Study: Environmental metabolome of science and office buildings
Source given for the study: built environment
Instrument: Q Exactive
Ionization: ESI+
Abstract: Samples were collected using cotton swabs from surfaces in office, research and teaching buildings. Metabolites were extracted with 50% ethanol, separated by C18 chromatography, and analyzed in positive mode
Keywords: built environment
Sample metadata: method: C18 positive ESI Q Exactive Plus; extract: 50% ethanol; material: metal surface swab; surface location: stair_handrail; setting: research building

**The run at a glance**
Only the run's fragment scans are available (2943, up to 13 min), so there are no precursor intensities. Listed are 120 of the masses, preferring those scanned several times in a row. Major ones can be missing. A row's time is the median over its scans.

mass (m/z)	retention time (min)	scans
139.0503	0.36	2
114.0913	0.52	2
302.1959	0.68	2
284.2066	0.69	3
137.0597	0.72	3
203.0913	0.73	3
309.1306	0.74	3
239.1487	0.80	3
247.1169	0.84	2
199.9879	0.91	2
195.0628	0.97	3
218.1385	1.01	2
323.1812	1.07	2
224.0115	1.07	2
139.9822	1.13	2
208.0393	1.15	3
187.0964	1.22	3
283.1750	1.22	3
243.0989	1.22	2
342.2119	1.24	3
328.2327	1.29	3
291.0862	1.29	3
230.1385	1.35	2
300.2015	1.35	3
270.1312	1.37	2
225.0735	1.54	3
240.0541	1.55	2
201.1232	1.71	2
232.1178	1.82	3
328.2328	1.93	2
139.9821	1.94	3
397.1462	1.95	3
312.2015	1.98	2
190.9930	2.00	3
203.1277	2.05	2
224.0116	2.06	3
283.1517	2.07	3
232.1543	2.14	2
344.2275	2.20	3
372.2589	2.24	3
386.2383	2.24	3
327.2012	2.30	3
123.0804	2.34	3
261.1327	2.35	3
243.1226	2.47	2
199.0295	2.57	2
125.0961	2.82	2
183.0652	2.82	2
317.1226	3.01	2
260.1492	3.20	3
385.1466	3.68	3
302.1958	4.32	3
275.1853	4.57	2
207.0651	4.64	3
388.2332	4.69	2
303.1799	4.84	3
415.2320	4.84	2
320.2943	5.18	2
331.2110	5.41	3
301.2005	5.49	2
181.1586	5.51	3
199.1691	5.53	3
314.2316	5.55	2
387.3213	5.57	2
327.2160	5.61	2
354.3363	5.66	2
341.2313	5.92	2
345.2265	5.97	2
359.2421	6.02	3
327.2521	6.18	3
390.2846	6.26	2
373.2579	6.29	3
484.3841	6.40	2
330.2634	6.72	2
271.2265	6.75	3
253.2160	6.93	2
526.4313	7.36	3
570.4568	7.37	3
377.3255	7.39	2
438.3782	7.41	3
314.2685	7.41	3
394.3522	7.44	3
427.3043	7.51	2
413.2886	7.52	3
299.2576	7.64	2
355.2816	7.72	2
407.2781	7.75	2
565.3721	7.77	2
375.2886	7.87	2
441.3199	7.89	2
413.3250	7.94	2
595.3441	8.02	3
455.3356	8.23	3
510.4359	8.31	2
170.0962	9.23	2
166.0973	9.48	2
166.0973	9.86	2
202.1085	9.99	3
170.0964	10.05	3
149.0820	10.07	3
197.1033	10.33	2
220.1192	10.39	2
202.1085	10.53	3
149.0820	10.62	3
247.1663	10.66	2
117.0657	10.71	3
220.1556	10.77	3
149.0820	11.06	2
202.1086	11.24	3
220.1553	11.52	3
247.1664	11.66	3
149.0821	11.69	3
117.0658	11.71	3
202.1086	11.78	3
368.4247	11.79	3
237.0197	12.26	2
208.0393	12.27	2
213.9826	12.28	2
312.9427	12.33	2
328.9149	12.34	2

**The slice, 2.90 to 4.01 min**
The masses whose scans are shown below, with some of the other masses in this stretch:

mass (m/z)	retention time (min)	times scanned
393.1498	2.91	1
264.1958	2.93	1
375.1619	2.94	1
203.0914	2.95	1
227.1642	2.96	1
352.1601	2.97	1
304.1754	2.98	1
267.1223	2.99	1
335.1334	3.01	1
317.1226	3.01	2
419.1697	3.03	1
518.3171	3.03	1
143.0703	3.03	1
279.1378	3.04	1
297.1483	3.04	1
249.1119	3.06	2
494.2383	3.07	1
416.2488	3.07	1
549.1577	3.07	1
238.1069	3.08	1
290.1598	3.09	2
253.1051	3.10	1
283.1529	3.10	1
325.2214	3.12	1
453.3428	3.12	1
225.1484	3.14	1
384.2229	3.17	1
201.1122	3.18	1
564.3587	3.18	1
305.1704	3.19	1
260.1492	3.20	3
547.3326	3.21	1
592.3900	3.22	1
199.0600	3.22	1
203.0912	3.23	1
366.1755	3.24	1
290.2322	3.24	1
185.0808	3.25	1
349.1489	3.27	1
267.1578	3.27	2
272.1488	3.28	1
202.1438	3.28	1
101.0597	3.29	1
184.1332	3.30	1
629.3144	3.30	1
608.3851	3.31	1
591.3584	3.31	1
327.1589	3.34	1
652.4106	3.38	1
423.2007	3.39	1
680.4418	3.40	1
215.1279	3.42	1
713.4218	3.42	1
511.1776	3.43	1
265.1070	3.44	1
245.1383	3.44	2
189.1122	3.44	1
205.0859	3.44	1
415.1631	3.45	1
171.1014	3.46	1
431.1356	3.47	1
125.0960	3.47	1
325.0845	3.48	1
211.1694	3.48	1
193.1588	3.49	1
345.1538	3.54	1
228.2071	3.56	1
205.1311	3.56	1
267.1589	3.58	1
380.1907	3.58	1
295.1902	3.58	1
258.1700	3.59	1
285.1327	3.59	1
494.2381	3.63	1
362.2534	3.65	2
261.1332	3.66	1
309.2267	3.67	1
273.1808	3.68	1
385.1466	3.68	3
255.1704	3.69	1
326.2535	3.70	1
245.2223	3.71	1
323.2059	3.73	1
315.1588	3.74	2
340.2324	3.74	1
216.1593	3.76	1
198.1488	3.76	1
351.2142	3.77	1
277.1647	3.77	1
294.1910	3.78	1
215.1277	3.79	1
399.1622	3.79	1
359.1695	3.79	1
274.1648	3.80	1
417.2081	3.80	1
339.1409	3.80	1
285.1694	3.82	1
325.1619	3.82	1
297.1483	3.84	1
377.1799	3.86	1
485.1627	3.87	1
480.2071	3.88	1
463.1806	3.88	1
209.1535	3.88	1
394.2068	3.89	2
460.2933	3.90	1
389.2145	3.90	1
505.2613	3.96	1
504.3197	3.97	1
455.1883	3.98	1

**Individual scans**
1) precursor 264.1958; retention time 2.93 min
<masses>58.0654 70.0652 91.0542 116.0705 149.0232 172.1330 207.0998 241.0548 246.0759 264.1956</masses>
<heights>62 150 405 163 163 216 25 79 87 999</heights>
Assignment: Composition C16H26NO2+; not identified further.
Peak assignments:
  58.0654 C3H8N+
  70.0652 C4H8N+
  91.0542 C7H7+
  116.0705 C5H10NO2+
  172.1330 C9H18NO2+ loss of C7H8
  264.1956 precursor
Ranked candidates for C16H26NO2 [M]+:
  0.14 CCCCOC(=O)CC[N+](C)(C)Cc1ccccc1 (in silico)
  0.04 CCCCOC(=O)C(C)[N+](C)(C)Cc1ccccc1 (in silico)
  0.82 other

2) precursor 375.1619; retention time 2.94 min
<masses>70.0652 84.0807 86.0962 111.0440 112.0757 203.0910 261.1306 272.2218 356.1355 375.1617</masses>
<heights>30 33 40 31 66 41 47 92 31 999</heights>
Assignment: Small ions: 112.0757 C6H10NO+, 111.0440 C6H7O2+, 86.0962 C5H12N+, 84.0807 C5H10N+, 70.0652 C4H8N+. Often a marker: 86.0962 (leucine or isoleucine immonium), 84.0807 (lysine or pipecolate immonium), 70.0652 (proline immonium); isomers are possible.

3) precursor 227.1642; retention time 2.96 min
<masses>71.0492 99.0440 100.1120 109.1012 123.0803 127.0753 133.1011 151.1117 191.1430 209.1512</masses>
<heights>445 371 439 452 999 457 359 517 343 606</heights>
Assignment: Likely formula C13H22O3 ([M+H]+, ion C13H23O3+).
Peak assignments:
  71.0492 C4H7O+
  99.0440 C5H7O2+
  109.1012 C8H13+
  123.0803 C8H11O+
  127.0753 C7H11O2+
  133.1011 C10H13+
  151.1117 C10H15O+ loss of C3H8O2
  191.1430 C13H19O+ loss of 2 H2O
Ranked candidates for C13H22O3 [M+H]+:
  0.07 CC(=O)CC=C1C(C)(C)CC(O)CC1(C)O
  0.04 6,6-dimethyl-2,5,10-undecanetrione, CC(=O)CCCC(C)(C)C(=O)CCC(C)=O
  0.89 other

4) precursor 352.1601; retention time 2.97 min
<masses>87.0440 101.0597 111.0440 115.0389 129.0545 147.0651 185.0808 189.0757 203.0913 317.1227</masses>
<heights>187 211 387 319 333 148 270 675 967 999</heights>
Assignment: Likely formula C14H22O9 ([M+NH4]+, ion C14H26NO9+). Likely class: Glycerolipids.
Peak assignments:
  87.0440 C4H7O2+
  101.0597 C5H9O2+
  111.0440 C6H7O2+
  115.0389 C5H7O3+
  129.0545 C6H9O3+
  147.0651 C6H11O4+
  185.0808 C9H13O4+
  189.0757 C8H13O5+
  203.0913 C9H15O5+
  317.1227 C14H21O8+ loss of H2O + NH3

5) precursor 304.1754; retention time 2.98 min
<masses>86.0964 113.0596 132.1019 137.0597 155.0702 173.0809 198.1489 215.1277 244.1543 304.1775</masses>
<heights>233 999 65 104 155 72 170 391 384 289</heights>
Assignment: Likely formula C14H25NO6 ([M+H]+, ion C14H26NO6+).
Peak assignments:
  86.0964 C5H12N+
  113.0596 C6H9O2+
  132.1019 C6H14NO2+
  137.0597 C8H9O2+
  155.0702 C8H11O3+
  173.0809 C8H13O4+
  198.1489 C11H20NO2+
  215.1277 C11H19O4+ loss of C3H7NO2
  244.1543 C12H22NO4+ loss of C2H4O2
  304.1775 precursor

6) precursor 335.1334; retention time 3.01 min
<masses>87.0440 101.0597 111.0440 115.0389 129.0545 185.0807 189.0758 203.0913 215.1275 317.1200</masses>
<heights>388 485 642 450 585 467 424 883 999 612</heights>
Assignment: Comes out with scan 4, and the two masses fit one molecule, C14H22O9, as [M+NH4]+ there and [M+H]+ here. The ion is then C14H23O9+.
Peak assignments:
  87.0440 C4H7O2+
  101.0597 C5H9O2+
  111.0440 C6H7O2+
  115.0389 C5H7O3+
  129.0545 C6H9O3+
  185.0807 C9H13O4+
  189.0758 C8H13O5+
  203.0913 C9H15O5+
  215.1275 C11H19O4+

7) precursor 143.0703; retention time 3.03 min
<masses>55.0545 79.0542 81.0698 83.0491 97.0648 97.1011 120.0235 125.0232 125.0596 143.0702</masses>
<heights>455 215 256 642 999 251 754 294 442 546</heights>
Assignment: Composition C7H11O3+; not identified further.
Peak assignments:
  55.0545 C4H7+ loss of C3H4O3
  79.0542 C6H7+ loss of CH2O2 + H2O
  81.0698 C6H9+ loss of CH2O3
  83.0491 C5H7O+ loss of C2H4O2
  97.0648 C6H9O+ loss of CH2O2
  125.0596 C7H9O2+ loss of H2O
  143.0702 precursor

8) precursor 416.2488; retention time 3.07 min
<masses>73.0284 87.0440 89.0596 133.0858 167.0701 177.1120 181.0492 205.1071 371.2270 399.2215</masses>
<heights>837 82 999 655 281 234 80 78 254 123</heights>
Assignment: Likely formula C17H34O10 ([M+NH4]+, ion C17H38NO10+).
Peak assignments:
  73.0284 C3H5O2+
  87.0440 C4H7O2+
  89.0596 C4H9O2+
  133.0858 C6H13O3+
  167.0701 C9H11O3+
  177.1120 C8H17O4+
  181.0492 C9H9O4+
  205.1071 C9H17O5+
  371.2270 C16H35O9+ loss of CH3NO
  399.2215 C17H35O10+ loss of NH3
Ranked candidates for C17H34O10 [M+NH4]+:
  0.13 O=COCCOCCOCCOCCOCCOCCOCCOCCO (in silico)
  0.06 O=C(O)CCOCCOCCOCCOCCOCCOCCOCCO
  0.03 COC(=O)COCCOCCOCCOCCOCCOCCOCCO
  0.78 other

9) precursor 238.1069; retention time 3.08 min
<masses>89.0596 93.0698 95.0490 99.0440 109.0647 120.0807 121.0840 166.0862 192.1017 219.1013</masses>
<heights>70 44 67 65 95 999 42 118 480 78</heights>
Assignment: Likely formula C12H15NO4 ([M+H]+, ion C12H16NO4+). Likely class: Carboxylic acids and derivatives.
Peak assignments:
  89.0596 C4H9O2+
  93.0698 C7H9+
  95.0490 C6H7O+
  99.0440 C5H7O2+
  109.0647 C7H9O+
  120.0807 C8H10N+
  166.0862 C9H12NO2+ loss of C3H4O2
  192.1017 C11H14NO2+ loss of CH2O2
Ranked candidates for C12H15NO4 [M+H]+:
  0.27 N-lactoyl-phenylalanine, CC(O)C(=O)NC(Cc1ccccc1)C(=O)O
  0.73 other

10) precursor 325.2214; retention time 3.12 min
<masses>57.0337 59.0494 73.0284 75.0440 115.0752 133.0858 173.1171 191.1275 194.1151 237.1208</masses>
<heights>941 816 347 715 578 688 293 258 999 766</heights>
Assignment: Likely formula C15H32O7 ([M+H]+, ion C15H33O7+).
Peak assignments:
  57.0337 C3H5O+
  59.0494 C3H7O+
  73.0284 C3H5O2+
  75.0440 C3H7O2+
  115.0752 C6H11O2+
  133.0858 C6H13O3+
  173.1171 C9H17O3+
  191.1275 C9H19O4+
Ranked candidates for C15H32O7 [M+H]+:
  0.12 CC(O)COCC(COCC(C)OCC(C)O)OCC(C)O
  0.05 CC(O)COC(C)COCC(O)COC(C)COC(C)CO
  0.83 other

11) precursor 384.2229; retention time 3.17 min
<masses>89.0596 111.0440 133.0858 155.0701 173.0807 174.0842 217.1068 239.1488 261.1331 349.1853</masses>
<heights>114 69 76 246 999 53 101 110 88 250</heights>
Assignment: [M+NH4]+ of C16H30O9; best candidate, uncertain: O=C(O)CCCCC(=O)OCCOCCOCCOCCOCCO.
Peak assignments:
  89.0596 C4H9O2+
  111.0440 C6H7O2+
  133.0858 C6H13O3+
  155.0701 C8H11O3+
  173.0807 C8H13O4+
  239.1488 C10H23O6+
  349.1853 C16H29O8+ loss of H2O + NH3
Ranked candidates for C16H30O9 [M+NH4]+:
  0.52 O=C(O)CCCCC(=O)OCCOCCOCCOCCOCCO
  0.48 other

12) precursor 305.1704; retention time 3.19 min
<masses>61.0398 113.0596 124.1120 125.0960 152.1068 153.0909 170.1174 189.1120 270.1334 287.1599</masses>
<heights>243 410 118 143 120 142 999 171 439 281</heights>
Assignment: Likely formula C13H24N2O6 ([M+H]+, ion C13H25N2O6+).
Peak assignments:
  113.0596 C6H9O2+
  124.1120 C8H14N+
  125.0960 C8H13O+
  152.1068 C9H14NO+
  153.0909 C9H13O2+
  170.1174 C9H16NO2+
  189.1120 C9H17O4+
  270.1334 C13H20NO5+ loss of H2O + NH3
  287.1599 C13H23N2O5+ loss of H2O

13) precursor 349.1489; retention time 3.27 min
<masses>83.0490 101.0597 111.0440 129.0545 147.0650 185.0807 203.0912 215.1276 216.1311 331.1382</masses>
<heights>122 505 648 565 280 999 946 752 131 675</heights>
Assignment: Ion formula probably C15H25O9+. This ion alone may not settle the call.
Peak assignments:
  83.0490 C5H7O+
  101.0597 C5H9O2+
  111.0440 C6H7O2+
  129.0545 C6H9O3+
  147.0650 C6H11O4+
  185.0807 C9H13O4+
  203.0912 C9H15O5+
  215.1276 C11H19O4+
  331.1382 C15H23O8+ loss of H2O

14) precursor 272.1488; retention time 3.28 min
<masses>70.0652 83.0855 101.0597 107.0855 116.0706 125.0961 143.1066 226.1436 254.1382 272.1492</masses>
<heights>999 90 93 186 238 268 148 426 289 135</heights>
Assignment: Composition C13H22NO5+; not identified further. Likely class: Carboxylic acids and derivatives.
Peak assignments:
  70.0652 C4H8N+
  83.0855 C6H11+
  101.0597 C5H9O2+
  107.0855 C8H11+
  116.0706 C5H10NO2+
  125.0961 C8H13O+
  143.1066 C8H15O2+
  226.1436 C12H20NO3+ loss of CH2O2
  254.1382 C13H20NO4+ loss of H2O
  272.1492 precursor

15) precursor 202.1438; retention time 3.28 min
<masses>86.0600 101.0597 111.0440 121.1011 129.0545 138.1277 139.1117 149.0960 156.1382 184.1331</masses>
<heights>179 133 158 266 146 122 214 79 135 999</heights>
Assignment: [M+H]+ of C10H19NO3; best candidate, uncertain: 10-amino-10-oxodecanoic acid, NC(=O)CCCCCCCCC(=O)O. Likely class: Fatty Acyls.
Peak assignments:
  86.0600 C4H8NO+
  101.0597 C5H9O2+
  111.0440 C6H7O2+
  121.1011 C9H13+
  129.0545 C6H9O3+ loss of C4H11N
  138.1277 C9H16N+ loss of CH2O2 + H2O
  139.1117 C9H15O+ loss of CH5NO2
  149.0960 C10H13O+ loss of 2 H2O + NH3
  156.1382 C9H18NO+ loss of CH2O2
  184.1331 C10H18NO2+ loss of H2O
Ranked candidates for C10H19NO3 [M+H]+:
  0.59 10-amino-10-oxodecanoic acid, NC(=O)CCCCCCCCC(=O)O
  0.08 8-amino-3,6-dimethyl-8-oxooctanoic acid, CC(CCC(C)CC(=O)O)CC(N)=O
  0.33 other

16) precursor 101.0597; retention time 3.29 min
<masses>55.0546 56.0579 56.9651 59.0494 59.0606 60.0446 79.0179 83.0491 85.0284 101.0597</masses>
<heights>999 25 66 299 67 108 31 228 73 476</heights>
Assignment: [M+H]+ of C5H8O2; probably 5-valerolactone, O=C1CCCCO1 or a near isomer. Likely class: Lactones.
Peak assignments:
  55.0546 C4H7+ loss of CH2O2
  59.0494 C3H7O+ loss of C2H2O
  83.0491 C5H7O+ loss of H2O
  85.0284 C4H5O2+ loss of CH4
  101.0597 precursor
Ranked candidates for C5H8O2 [M+H]+:
  0.25 5-valerolactone, O=C1CCCCO1
  0.04 Gamma-Valerolactone, CC1CCC(=O)O1
  0.71 other

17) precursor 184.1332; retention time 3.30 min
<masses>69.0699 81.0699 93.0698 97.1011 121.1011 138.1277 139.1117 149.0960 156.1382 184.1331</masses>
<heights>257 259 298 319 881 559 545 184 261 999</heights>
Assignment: Elutes with scan 15, and together they fit one molecule, C10H19NO3, as [M+H]+ there and [M+H-H2O]+ here. The ion is then C10H18NO2+.
Peak assignments:
  69.0699 C5H9+
  81.0699 C6H9+
  93.0698 C7H9+ loss of C3H9NO2
  97.1011 C7H13+ loss of C3H5NO2
  121.1011 C9H13+ loss of CH5NO2
  138.1277 C9H16N+ loss of CH2O2
  139.1117 C9H15O+ loss of CH3NO
  149.0960 C10H13O+ loss of H2O + NH3
  156.1382 C9H18NO+ loss of CO
  184.1331 precursor

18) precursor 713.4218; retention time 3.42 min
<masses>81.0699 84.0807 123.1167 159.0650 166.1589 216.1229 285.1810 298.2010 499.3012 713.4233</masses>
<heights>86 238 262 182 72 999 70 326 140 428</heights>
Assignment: Ion formula probably C36H61N2O12+.
Peak assignments:
  81.0699 C6H9+
  84.0807 C5H10N+
  123.1167 C9H15+
  159.0650 C7H11O4+
  166.1589 C11H20N+
  216.1229 C10H18NO4+
  285.1810 C14H25N2O4+
  298.2010 C16H28NO4+
  499.3012 C25H43N2O8+
  713.4233 precursor

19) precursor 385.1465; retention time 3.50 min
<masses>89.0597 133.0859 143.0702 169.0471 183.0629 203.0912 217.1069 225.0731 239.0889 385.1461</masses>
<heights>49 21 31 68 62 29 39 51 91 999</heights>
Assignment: Likely formula C16H26O9 ([M+Na]+, ion C16H26NaO9+). Likely class: Glycerolipids.
Peak assignments:
  89.0597 C4H9O2+
  133.0859 C6H13O3+
  143.0702 C7H11O3+
  169.0471 C6H10NaO4+
  183.0629 C7H12NaO4+
  203.0912 C9H15O5+
  217.1069 C10H17O5+
  225.0731 C9H14NaO5+
  239.0889 C10H16NaO5+
  385.1461 precursor

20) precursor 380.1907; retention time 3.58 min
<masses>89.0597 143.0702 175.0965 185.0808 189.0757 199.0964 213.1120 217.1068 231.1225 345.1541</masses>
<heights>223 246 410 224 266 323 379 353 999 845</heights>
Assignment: Likely formula C16H26O9 ([M+NH4]+, ion C16H30NO9+).
Peak assignments:
  89.0597 C4H9O2+
  143.0702 C7H11O3+
  175.0965 C8H15O4+
  185.0808 C9H13O4+
  189.0757 C8H13O5+
  199.0964 C10H15O4+
  213.1120 C11H17O4+
  217.1068 C10H17O5+
  231.1225 C11H19O5+
  345.1541 C16H25O8+ loss of H2O + NH3

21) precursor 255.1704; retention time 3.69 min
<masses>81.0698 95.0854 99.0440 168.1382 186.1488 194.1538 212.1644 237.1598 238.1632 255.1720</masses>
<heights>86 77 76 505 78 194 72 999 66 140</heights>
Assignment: Composition C13H23N2O3+; not identified further.
Peak assignments:
  81.0698 C6H9+
  95.0854 C7H11+
  99.0440 C5H7O2+
  168.1382 C10H18NO+ loss of C3H5NO2
  186.1488 C10H20NO2+ loss of C3H3NO
  194.1538 C12H20NO+ loss of CH3NO2
  212.1644 C12H22NO2+ loss of HNCO
  237.1598 C13H21N2O2+ loss of H2O
  255.1720 precursor

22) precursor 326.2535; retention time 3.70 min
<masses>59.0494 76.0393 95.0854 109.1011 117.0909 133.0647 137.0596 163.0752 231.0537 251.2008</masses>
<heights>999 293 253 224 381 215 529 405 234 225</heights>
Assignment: Composition C15H36NO6+; not identified further. Likely class: Organooxygen compounds.
Peak assignments:
  59.0494 C3H7O+
  95.0854 C7H11+
  109.1011 C8H13+
  117.0909 C6H13O2+
  133.0647 C9H9O+
  137.0596 C8H9O2+

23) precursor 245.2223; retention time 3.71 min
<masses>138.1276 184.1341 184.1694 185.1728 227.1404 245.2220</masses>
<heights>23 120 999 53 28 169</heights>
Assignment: Ranked ion formulas (unconfirmed): C13H29N2O2+, score 0.32.

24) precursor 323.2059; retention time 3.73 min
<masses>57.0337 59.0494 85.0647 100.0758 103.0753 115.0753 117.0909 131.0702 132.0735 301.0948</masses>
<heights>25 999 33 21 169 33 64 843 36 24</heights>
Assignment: Level 3: related to the [M+H]+ ion of PPG (5), CC(O)COC(C)COC(C)COC(C)COC(C)CO, with +O -H2 (+13.9793 Da). Ion C15H31O7+, neutral C15H30O7. Most simply CH2 oxidized to a carbonyl, position undetermined. Treat the relationship as a lead only.
Peak assignments:
  57.0337 C3H5O+
  59.0494 C3H7O+
  115.0753 C6H11O2+
  117.0909 C6H13O2+
  131.0702 C6H11O3+

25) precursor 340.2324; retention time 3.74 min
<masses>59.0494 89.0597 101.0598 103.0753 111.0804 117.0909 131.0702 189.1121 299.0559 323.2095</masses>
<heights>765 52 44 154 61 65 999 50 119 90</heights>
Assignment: Appears at about the same time as scan 24, and together they fit one molecule, C15H30O7, as [M+H]+ there and [M+NH4]+ here. The ion is then C15H34NO7+.
Peak assignments:
  59.0494 C3H7O+
  89.0597 C4H9O2+
  101.0598 C5H9O2+
  103.0753 C5H11O2+
  111.0804 C7H11O+
  117.0909 C6H13O2+
  131.0702 C6H11O3+
Ranked candidates for C15H30O7 [M+NH4]+:
  0.17 CC(O)COC(C)COC(C)COC(C)COC(C)C(=O)O (in silico)
  0.83 other

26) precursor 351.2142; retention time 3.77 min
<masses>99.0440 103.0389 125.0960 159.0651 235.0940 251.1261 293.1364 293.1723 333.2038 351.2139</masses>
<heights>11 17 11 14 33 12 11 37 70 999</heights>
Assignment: Likely formula C18H32O5 ([M+Na]+, ion C18H32NaO5+).
Peak assignments:
  99.0440 C5H7O2+
  103.0389 C4H7O3+
  125.0960 C8H13O+
  159.0651 C7H11O4+
  235.0940 C11H16NaO4+
  251.1261 C12H20NaO4+
  293.1364 C14H22NaO5+ loss of C4H10
  293.1723 C15H26NaO4+ loss of C3H6O
  333.2038 C18H30NaO4+ loss of H2O
  351.2139 precursor

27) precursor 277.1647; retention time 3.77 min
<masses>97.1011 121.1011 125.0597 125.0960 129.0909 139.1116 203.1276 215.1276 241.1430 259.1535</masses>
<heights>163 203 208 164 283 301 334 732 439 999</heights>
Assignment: Probably MG 10:1;O2, C13H24O6, as [M+H]+.
Peak assignments:
  97.1011 C7H13+
  121.1011 C9H13+
  125.0597 C7H9O2+
  125.0960 C8H13O+
  129.0909 C7H13O2+
  139.1116 C9H15O+
  203.1276 C10H19O4+ loss of C3H6O2
  215.1276 C11H19O4+ loss of C2H6O2
  241.1430 C13H21O4+ loss of 2 H2O
  259.1535 C13H23O5+ loss of H2O

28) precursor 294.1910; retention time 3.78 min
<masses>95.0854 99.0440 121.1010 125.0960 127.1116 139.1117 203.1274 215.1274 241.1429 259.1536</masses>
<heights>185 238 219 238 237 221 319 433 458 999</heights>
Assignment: Elutes with scan 27, and the two masses fit one molecule, C13H24O6, as [M+H]+ there and [M+NH4]+ here. A weak lead: MG 10:1;O2, C13H24O6, [M+NH4]+.
Peak assignments:
  95.0854 C7H11+
  99.0440 C5H7O2+
  121.1010 C9H13+
  125.0960 C8H13O+
  127.1116 C8H15O+
  139.1117 C9H15O+
  203.1274 C10H19O4+ loss of C3H9NO2
  215.1274 C11H19O4+
  241.1429 C13H21O4+ loss of 2 H2O + NH3
  259.1536 C13H23O5+ loss of H2O + NH3

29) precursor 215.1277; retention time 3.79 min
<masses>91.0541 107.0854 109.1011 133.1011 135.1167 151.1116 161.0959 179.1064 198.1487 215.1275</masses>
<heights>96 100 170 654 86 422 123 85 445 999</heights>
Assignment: A weak lead: FA 11:2;O2, C11H18O4, [M+H]+.
Peak assignments:
  91.0541 C7H7+
  107.0854 C8H11+
  109.1011 C8H13+
  133.1011 C10H13+
  135.1167 C10H15+ loss of CH4O4
  151.1116 C10H15O+ loss of CH2O2 + H2O
  161.0959 C11H13O+ loss of 3 H2O
  179.1064 C11H15O2+ loss of 2 H2O
  215.1275 precursor

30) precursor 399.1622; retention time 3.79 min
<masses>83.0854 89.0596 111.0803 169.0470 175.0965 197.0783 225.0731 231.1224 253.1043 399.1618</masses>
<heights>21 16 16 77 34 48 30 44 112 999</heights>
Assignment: Ion formula probably C17H28NaO9+.
Peak assignments:
  83.0854 C6H11+
  89.0596 C4H9O2+
  111.0803 C7H11O+
  169.0470 C6H10NaO4+
  175.0965 C8H15O4+
  197.0783 C8H14NaO4+
  225.0731 C9H14NaO5+
  231.1224 C11H19O5+
  253.1043 C11H18NaO5+
  399.1618 precursor

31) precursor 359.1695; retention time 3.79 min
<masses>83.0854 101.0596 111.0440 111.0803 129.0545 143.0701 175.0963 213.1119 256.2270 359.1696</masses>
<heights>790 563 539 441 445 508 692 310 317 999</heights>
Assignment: Ion formula probably C17H27O8+.
Peak assignments:
  83.0854 C6H11+
  101.0596 C5H9O2+
  111.0440 C6H7O2+
  111.0803 C7H11O+
  129.0545 C6H9O3+
  143.0701 C7H11O3+
  175.0963 C8H15O4+
  213.1119 C11H17O4+
  359.1696 precursor

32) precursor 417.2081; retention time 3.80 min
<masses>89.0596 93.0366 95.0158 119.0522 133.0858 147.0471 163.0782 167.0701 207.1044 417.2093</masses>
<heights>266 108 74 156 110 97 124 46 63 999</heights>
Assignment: Small ions: 133.0858 C6H13O3+, 89.0596 C4H9O2+. Often a marker: 133.0858 (polyethylene glycol unit), 89.0596 (polyethylene glycol unit); isomers are possible.

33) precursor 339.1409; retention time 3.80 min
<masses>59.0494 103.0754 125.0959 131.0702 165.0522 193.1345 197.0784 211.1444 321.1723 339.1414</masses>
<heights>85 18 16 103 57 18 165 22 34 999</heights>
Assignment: Likely formula C15H24O7 ([M+Na]+, ion C15H24NaO7+).
Peak assignments:
  59.0494 C3H7O+
  103.0754 C5H11O2+
  125.0959 C8H13O+
  131.0702 C6H11O3+
  165.0522 C7H10NaO3+
  197.0784 C8H14NaO4+
  339.1414 precursor

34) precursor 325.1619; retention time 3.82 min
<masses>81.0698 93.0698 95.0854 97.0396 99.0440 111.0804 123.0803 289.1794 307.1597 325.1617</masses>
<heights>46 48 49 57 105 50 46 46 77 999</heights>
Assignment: Ion formula probably C15H26NaO6+. This spectrum alone may not be enough to confirm it.
Peak assignments:
  81.0698 C6H9+
  93.0698 C7H9+
  95.0854 C7H11+
  99.0440 C5H7O2+
  111.0804 C7H11O+
  123.0803 C8H11O+
  325.1617 precursor

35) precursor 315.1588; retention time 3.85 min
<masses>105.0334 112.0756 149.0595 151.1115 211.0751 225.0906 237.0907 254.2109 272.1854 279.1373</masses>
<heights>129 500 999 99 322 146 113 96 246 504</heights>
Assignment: Likely formula C19H22O4 ([M+H]+, ion C19H23O4+).
Peak assignments:
  105.0334 C7H5O+
  149.0595 C9H9O2+
  151.1115 C10H15O+
  211.0751 C14H11O2+
  225.0906 C15H13O2+ loss of C4H10O2
  237.0907 C16H13O2+
  279.1373 C19H19O2+ loss of 2 H2O
Ranked candidates for C19H22O4 [M+H]+:
  0.19 Oc1ccc2cc1Oc1ccc(cc1)CCC(O)CC(O)CC2
  0.04 Oc1ccc2cc1Oc1ccc(cc1)C(O)CC(O)CCCC2
  0.04 Oc1ccc2cc1-c1cc(ccc1O)CCC(O)CC(O)CC2
  0.73 other

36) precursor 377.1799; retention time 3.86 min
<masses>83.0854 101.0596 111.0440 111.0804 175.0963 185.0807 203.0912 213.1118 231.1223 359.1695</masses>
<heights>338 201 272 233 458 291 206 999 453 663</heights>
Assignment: Likely magnesium adduct ion: MgC17H27N3O5+.

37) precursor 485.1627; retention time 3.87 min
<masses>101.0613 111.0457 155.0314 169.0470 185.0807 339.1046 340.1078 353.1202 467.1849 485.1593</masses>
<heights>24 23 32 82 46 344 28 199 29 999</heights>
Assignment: Losses from the precursor: C5H8O4 to 353.1202, C6H10O4 to 339.1046.

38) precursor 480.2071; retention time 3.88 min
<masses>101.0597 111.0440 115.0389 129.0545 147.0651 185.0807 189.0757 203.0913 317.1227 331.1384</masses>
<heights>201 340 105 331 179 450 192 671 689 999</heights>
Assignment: Likely formula C20H30O12 ([M+NH4]+, ion C20H34NO12+). Likely class: Glycerolipids.
Peak assignments:
  101.0597 C5H9O2+
  111.0440 C6H7O2+
  115.0389 C5H7O3+
  129.0545 C6H9O3+
  147.0651 C6H11O4+
  185.0807 C9H13O4+
  189.0757 C8H13O5+
  203.0913 C9H15O5+
  317.1227 C14H21O8+
  331.1384 C15H23O8+

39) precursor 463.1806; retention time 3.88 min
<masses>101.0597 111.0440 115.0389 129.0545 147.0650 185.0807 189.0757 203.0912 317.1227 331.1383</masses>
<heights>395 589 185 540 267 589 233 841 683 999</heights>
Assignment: Appears at about the same time as scan 38, and together they fit one molecule, C20H30O12, as [M+NH4]+ there and [M+H]+ here. The ion is then C20H31O12+.
Peak assignments:
  101.0597 C5H9O2+
  111.0440 C6H7O2+
  115.0389 C5H7O3+
  129.0545 C6H9O3+
  147.0650 C6H11O4+
  185.0807 C9H13O4+
  189.0757 C8H13O5+
  203.0912 C9H15O5+
  317.1227 C14H21O8+
  331.1383 C15H23O8+

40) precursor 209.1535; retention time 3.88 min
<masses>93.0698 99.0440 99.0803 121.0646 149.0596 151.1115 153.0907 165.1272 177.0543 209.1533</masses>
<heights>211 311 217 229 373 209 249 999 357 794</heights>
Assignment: Likely formula C13H20O2 ([M+H]+, ion C13H21O2+).
Peak assignments:
  93.0698 C7H9+
  99.0440 C5H7O2+
  99.0803 C6H11O+
  121.0646 C8H9O+ loss of C5H12O
  151.1115 C10H15O+ loss of C3H6O
  153.0907 C9H13O2+ loss of C4H8
  165.1272 C11H17O+ loss of C2H4O
  209.1533 precursor

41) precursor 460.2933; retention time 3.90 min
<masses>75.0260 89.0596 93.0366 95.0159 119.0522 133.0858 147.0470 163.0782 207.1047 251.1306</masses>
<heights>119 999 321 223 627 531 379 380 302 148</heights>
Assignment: Small ions: 133.0858 C6H13O3+, 89.0596 C4H9O2+. Often a marker: 133.0858 (polyethylene glycol unit), 89.0596 (polyethylene glycol unit); isomers are possible.

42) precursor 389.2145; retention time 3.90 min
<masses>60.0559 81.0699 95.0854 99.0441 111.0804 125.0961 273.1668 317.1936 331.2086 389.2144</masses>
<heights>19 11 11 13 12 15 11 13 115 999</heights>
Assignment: Likely formula C17H34O8 ([M+Na]+, ion C17H34NaO8+). A better scan would help confirm this.
Peak assignments:
  81.0699 C6H9+
  95.0854 C7H11+
  99.0441 C5H7O2+
  111.0804 C7H11O+
  125.0961 C8H13O+
  273.1668 C12H26NaO5+
  317.1936 C14H30NaO6+ loss of C3H4O2
  331.2086 C15H32NaO6+ loss of C2H2O2
  389.2144 precursor
Ranked candidates for C17H34O8 [M+Na]+:
  0.08 CC(O)COC(C)COC(C)COC(C)COC(C)COCC(=O)O (in silico)
  0.06 CC(CO)OCC(C)OCC(C)OCC(C)OCC(C)OCC(=O)O (in silico)
  0.86 other

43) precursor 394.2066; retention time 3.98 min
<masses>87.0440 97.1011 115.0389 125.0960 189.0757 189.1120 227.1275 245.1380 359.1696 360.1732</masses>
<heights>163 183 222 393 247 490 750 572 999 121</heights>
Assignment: Ion formula probably C17H32NO9+.
Peak assignments:
  87.0440 C4H7O2+
  97.1011 C7H13+
  115.0389 C5H7O3+
  125.0960 C8H13O+
  189.0757 C8H13O5+
  189.1120 C9H17O4+
  227.1275 C12H19O4+
  245.1380 C12H21O5+
  359.1696 C17H27O8+ loss of H2O + NH3

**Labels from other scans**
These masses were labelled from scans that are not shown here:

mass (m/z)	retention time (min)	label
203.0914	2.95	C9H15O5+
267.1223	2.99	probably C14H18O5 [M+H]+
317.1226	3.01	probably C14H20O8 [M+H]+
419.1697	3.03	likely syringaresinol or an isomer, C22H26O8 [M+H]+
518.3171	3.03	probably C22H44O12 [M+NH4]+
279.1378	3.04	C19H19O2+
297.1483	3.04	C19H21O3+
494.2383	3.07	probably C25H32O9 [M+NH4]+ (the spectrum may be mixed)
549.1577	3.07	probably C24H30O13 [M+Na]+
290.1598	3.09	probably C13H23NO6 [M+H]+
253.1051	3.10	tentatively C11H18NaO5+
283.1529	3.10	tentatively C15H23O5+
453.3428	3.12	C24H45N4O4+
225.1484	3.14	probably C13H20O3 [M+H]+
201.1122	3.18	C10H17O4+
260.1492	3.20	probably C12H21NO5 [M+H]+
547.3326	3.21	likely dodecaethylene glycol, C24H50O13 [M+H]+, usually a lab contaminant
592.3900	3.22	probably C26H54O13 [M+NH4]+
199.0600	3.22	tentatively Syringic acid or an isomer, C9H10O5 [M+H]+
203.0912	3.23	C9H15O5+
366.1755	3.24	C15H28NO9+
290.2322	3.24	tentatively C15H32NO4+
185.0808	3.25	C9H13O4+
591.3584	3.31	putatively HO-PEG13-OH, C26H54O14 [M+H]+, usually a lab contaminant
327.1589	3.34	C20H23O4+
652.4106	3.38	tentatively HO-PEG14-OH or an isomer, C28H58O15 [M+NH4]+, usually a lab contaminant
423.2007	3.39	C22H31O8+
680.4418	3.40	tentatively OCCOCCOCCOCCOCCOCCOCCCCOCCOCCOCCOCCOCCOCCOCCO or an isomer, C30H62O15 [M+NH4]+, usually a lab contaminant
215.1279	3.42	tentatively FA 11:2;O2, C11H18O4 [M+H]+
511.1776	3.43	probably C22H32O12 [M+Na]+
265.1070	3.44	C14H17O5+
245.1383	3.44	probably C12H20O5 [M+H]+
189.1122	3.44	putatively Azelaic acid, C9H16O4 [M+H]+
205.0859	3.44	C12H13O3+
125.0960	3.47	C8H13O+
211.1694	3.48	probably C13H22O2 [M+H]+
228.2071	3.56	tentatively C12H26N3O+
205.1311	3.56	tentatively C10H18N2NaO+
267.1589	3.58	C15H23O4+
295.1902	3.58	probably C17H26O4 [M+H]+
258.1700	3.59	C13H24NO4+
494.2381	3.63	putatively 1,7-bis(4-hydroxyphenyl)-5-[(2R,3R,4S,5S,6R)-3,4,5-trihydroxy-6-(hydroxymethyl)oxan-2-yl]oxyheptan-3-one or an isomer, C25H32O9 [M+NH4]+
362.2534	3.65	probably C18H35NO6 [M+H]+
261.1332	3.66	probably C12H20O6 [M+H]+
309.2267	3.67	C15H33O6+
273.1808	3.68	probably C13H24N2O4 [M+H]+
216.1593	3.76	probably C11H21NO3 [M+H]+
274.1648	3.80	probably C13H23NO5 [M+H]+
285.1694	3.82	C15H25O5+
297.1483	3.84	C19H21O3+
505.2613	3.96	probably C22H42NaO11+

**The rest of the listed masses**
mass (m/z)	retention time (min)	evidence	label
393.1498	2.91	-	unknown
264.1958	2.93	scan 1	C16H26NO2+
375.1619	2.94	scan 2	unknown
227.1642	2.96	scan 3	probably C13H22O3 [M+H]+
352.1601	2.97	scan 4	probably C14H22O9 [M+NH4]+
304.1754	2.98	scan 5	probably C14H25NO6 [M+H]+
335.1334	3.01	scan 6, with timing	probably [M+H]+ of the molecule that gives 352.1601 (C14H22O9)
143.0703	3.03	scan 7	C7H11O3+
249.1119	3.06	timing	probably [M+H-H2O]+ of the molecule that gives 267.1223 (C14H18O5)
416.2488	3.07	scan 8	probably C17H34O10 [M+NH4]+
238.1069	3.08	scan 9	probably C12H15NO4 [M+H]+
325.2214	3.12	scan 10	probably C15H32O7 [M+H]+
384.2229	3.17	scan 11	tentatively O=C(O)CCCCC(=O)OCCOCCOCCOCCOCCO, C16H30O9 [M+NH4]+, usually a lab contaminant
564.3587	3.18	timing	probably [M+NH4]+ of the molecule that gives 547.3326 (likely dodecaethylene glycol), usually a lab contaminant
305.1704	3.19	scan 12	probably C13H24N2O6 [M+H]+
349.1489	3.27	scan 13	tentatively C15H25O9+
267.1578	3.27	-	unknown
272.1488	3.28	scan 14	C13H22NO5+
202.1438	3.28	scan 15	tentatively 10-amino-10-oxodecanoic acid, C10H19NO3 [M+H]+
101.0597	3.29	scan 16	likely 5-valerolactone or an isomer, C5H8O2 [M+H]+
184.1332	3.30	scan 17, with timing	probably [M+H-H2O]+ of the molecule that gives 202.1438 (tentatively 10-amino-10-oxodecanoic acid)
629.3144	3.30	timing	probably [M+K]+ of the molecule that gives 591.3584 (putatively HO-PEG13-OH), usually a lab contaminant
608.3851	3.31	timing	probably [M+NH4]+ of the molecule that gives 591.3584 (putatively HO-PEG13-OH), usually a lab contaminant
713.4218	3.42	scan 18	tentatively C36H61N2O12+
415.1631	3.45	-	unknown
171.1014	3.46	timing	probably [M+H-H2O]+ of the molecule that gives 189.1122 (putatively Azelaic acid)
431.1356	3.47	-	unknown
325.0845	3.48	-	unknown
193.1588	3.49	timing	probably [M+H-H2O]+ of the molecule that gives 211.1694 (C13H22O2)
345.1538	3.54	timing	probably [M+H-H2O]+ of the molecule that gives 380.1907 (C16H26O9)
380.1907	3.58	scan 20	probably C16H26O9 [M+NH4]+
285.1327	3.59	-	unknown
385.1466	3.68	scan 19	probably C16H26O9 [M+Na]+
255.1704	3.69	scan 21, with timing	probably [M+H-H2O]+ of the molecule that gives 273.1808 (C13H24N2O4)
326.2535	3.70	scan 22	C15H36NO6+
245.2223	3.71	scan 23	unknown
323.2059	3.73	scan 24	probably C15H30O7 [M+H]+
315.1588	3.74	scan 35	probably C19H22O4 [M+H]+
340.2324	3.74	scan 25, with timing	probably [M+NH4]+ of the molecule that gives 323.2059 (C15H30O7)
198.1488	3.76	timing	probably [M+H-H2O]+ of the molecule that gives 216.1593 (C11H21NO3)
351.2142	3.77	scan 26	probably C18H32O5 [M+Na]+
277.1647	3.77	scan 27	likely MG 10:1;O2, C13H24O6 [M+H]+
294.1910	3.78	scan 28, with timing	probably [M+NH4]+ of the molecule that gives 277.1647 (likely MG 10:1;O2)
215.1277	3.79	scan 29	tentatively FA 11:2;O2, C11H18O4 [M+H]+
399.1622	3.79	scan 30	tentatively C17H28NaO9+
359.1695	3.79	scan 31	tentatively C17H27O8+
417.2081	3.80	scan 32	unknown
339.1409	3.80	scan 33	probably C15H24O7 [M+Na]+
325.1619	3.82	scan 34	tentatively C15H26NaO6+
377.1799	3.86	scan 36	probably a magnesium adduct ion
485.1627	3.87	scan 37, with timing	probably [M+Na]+ of the molecule that gives 480.2071 (C20H30O12)
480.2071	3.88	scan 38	probably C20H30O12 [M+NH4]+
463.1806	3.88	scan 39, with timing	probably [M+H]+ of the molecule that gives 480.2071 (C20H30O12)
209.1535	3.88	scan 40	probably C13H20O2 [M+H]+
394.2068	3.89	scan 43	tentatively C17H32NO9+
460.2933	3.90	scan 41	unknown
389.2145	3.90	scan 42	probably C17H34O8 [M+Na]+
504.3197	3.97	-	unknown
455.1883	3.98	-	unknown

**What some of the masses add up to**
- At 2.97 min, 2 masses probably come from one molecule, C14H22O9: 352.1601 [M+NH4]+ and 335.1334 [M+H]+.
- At 2.99 min, 2 masses probably come from one molecule, C14H18O5: 267.1223 [M+H]+ and 249.1119 [M+H-H2O]+.
- At 3.21 min, 2 masses probably come from one molecule, likely dodecaethylene glycol (C24H50O13), usually a lab contaminant: 547.3326 [M+H]+ and 564.3587 [M+NH4]+.
- At 3.28 min, 2 masses probably come from one molecule, tentatively 10-amino-10-oxodecanoic acid (C10H19NO3): 202.1438 [M+H]+ and 184.1332 [M+H-H2O]+.
- At 3.31 min, 3 masses probably come from one molecule, putatively HO-PEG13-OH (C26H54O14), usually a lab contaminant: 591.3584 [M+H]+, 608.3851 [M+NH4]+ and 629.3144 [M+K]+.
- At 3.44 min, 2 masses probably come from one molecule, putatively Azelaic acid (C9H16O4): 189.1122 [M+H]+ and 171.1014 [M+H-H2O]+.
- At 3.48 min, 2 masses probably come from one molecule, C13H22O2: 211.1694 [M+H]+ and 193.1588 [M+H-H2O]+.
- At 3.58 min, 2 masses probably come from one molecule, C16H26O9: 380.1907 [M+NH4]+ and 345.1538 [M+H-H2O]+.
- At 3.68 min, 2 masses probably come from one molecule, C13H24N2O4: 273.1808 [M+H]+ and 255.1704 [M+H-H2O]+.
- At 3.73 min, 2 masses probably come from one molecule, C15H30O7: 323.2059 [M+H]+ and 340.2324 [M+NH4]+.
- At 3.76 min, 2 masses probably come from one molecule, C11H21NO3: 216.1593 [M+H]+ and 198.1488 [M+H-H2O]+.
- At 3.77 min, 2 masses probably come from one molecule, likely MG 10:1;O2 (C13H24O6): 277.1647 [M+H]+ and 294.1910 [M+NH4]+.
- At 3.88 min, 3 masses probably come from one molecule, C20H30O12: 480.2071 [M+NH4]+, 463.1806 [M+H]+ and 485.1627 [M+Na]+.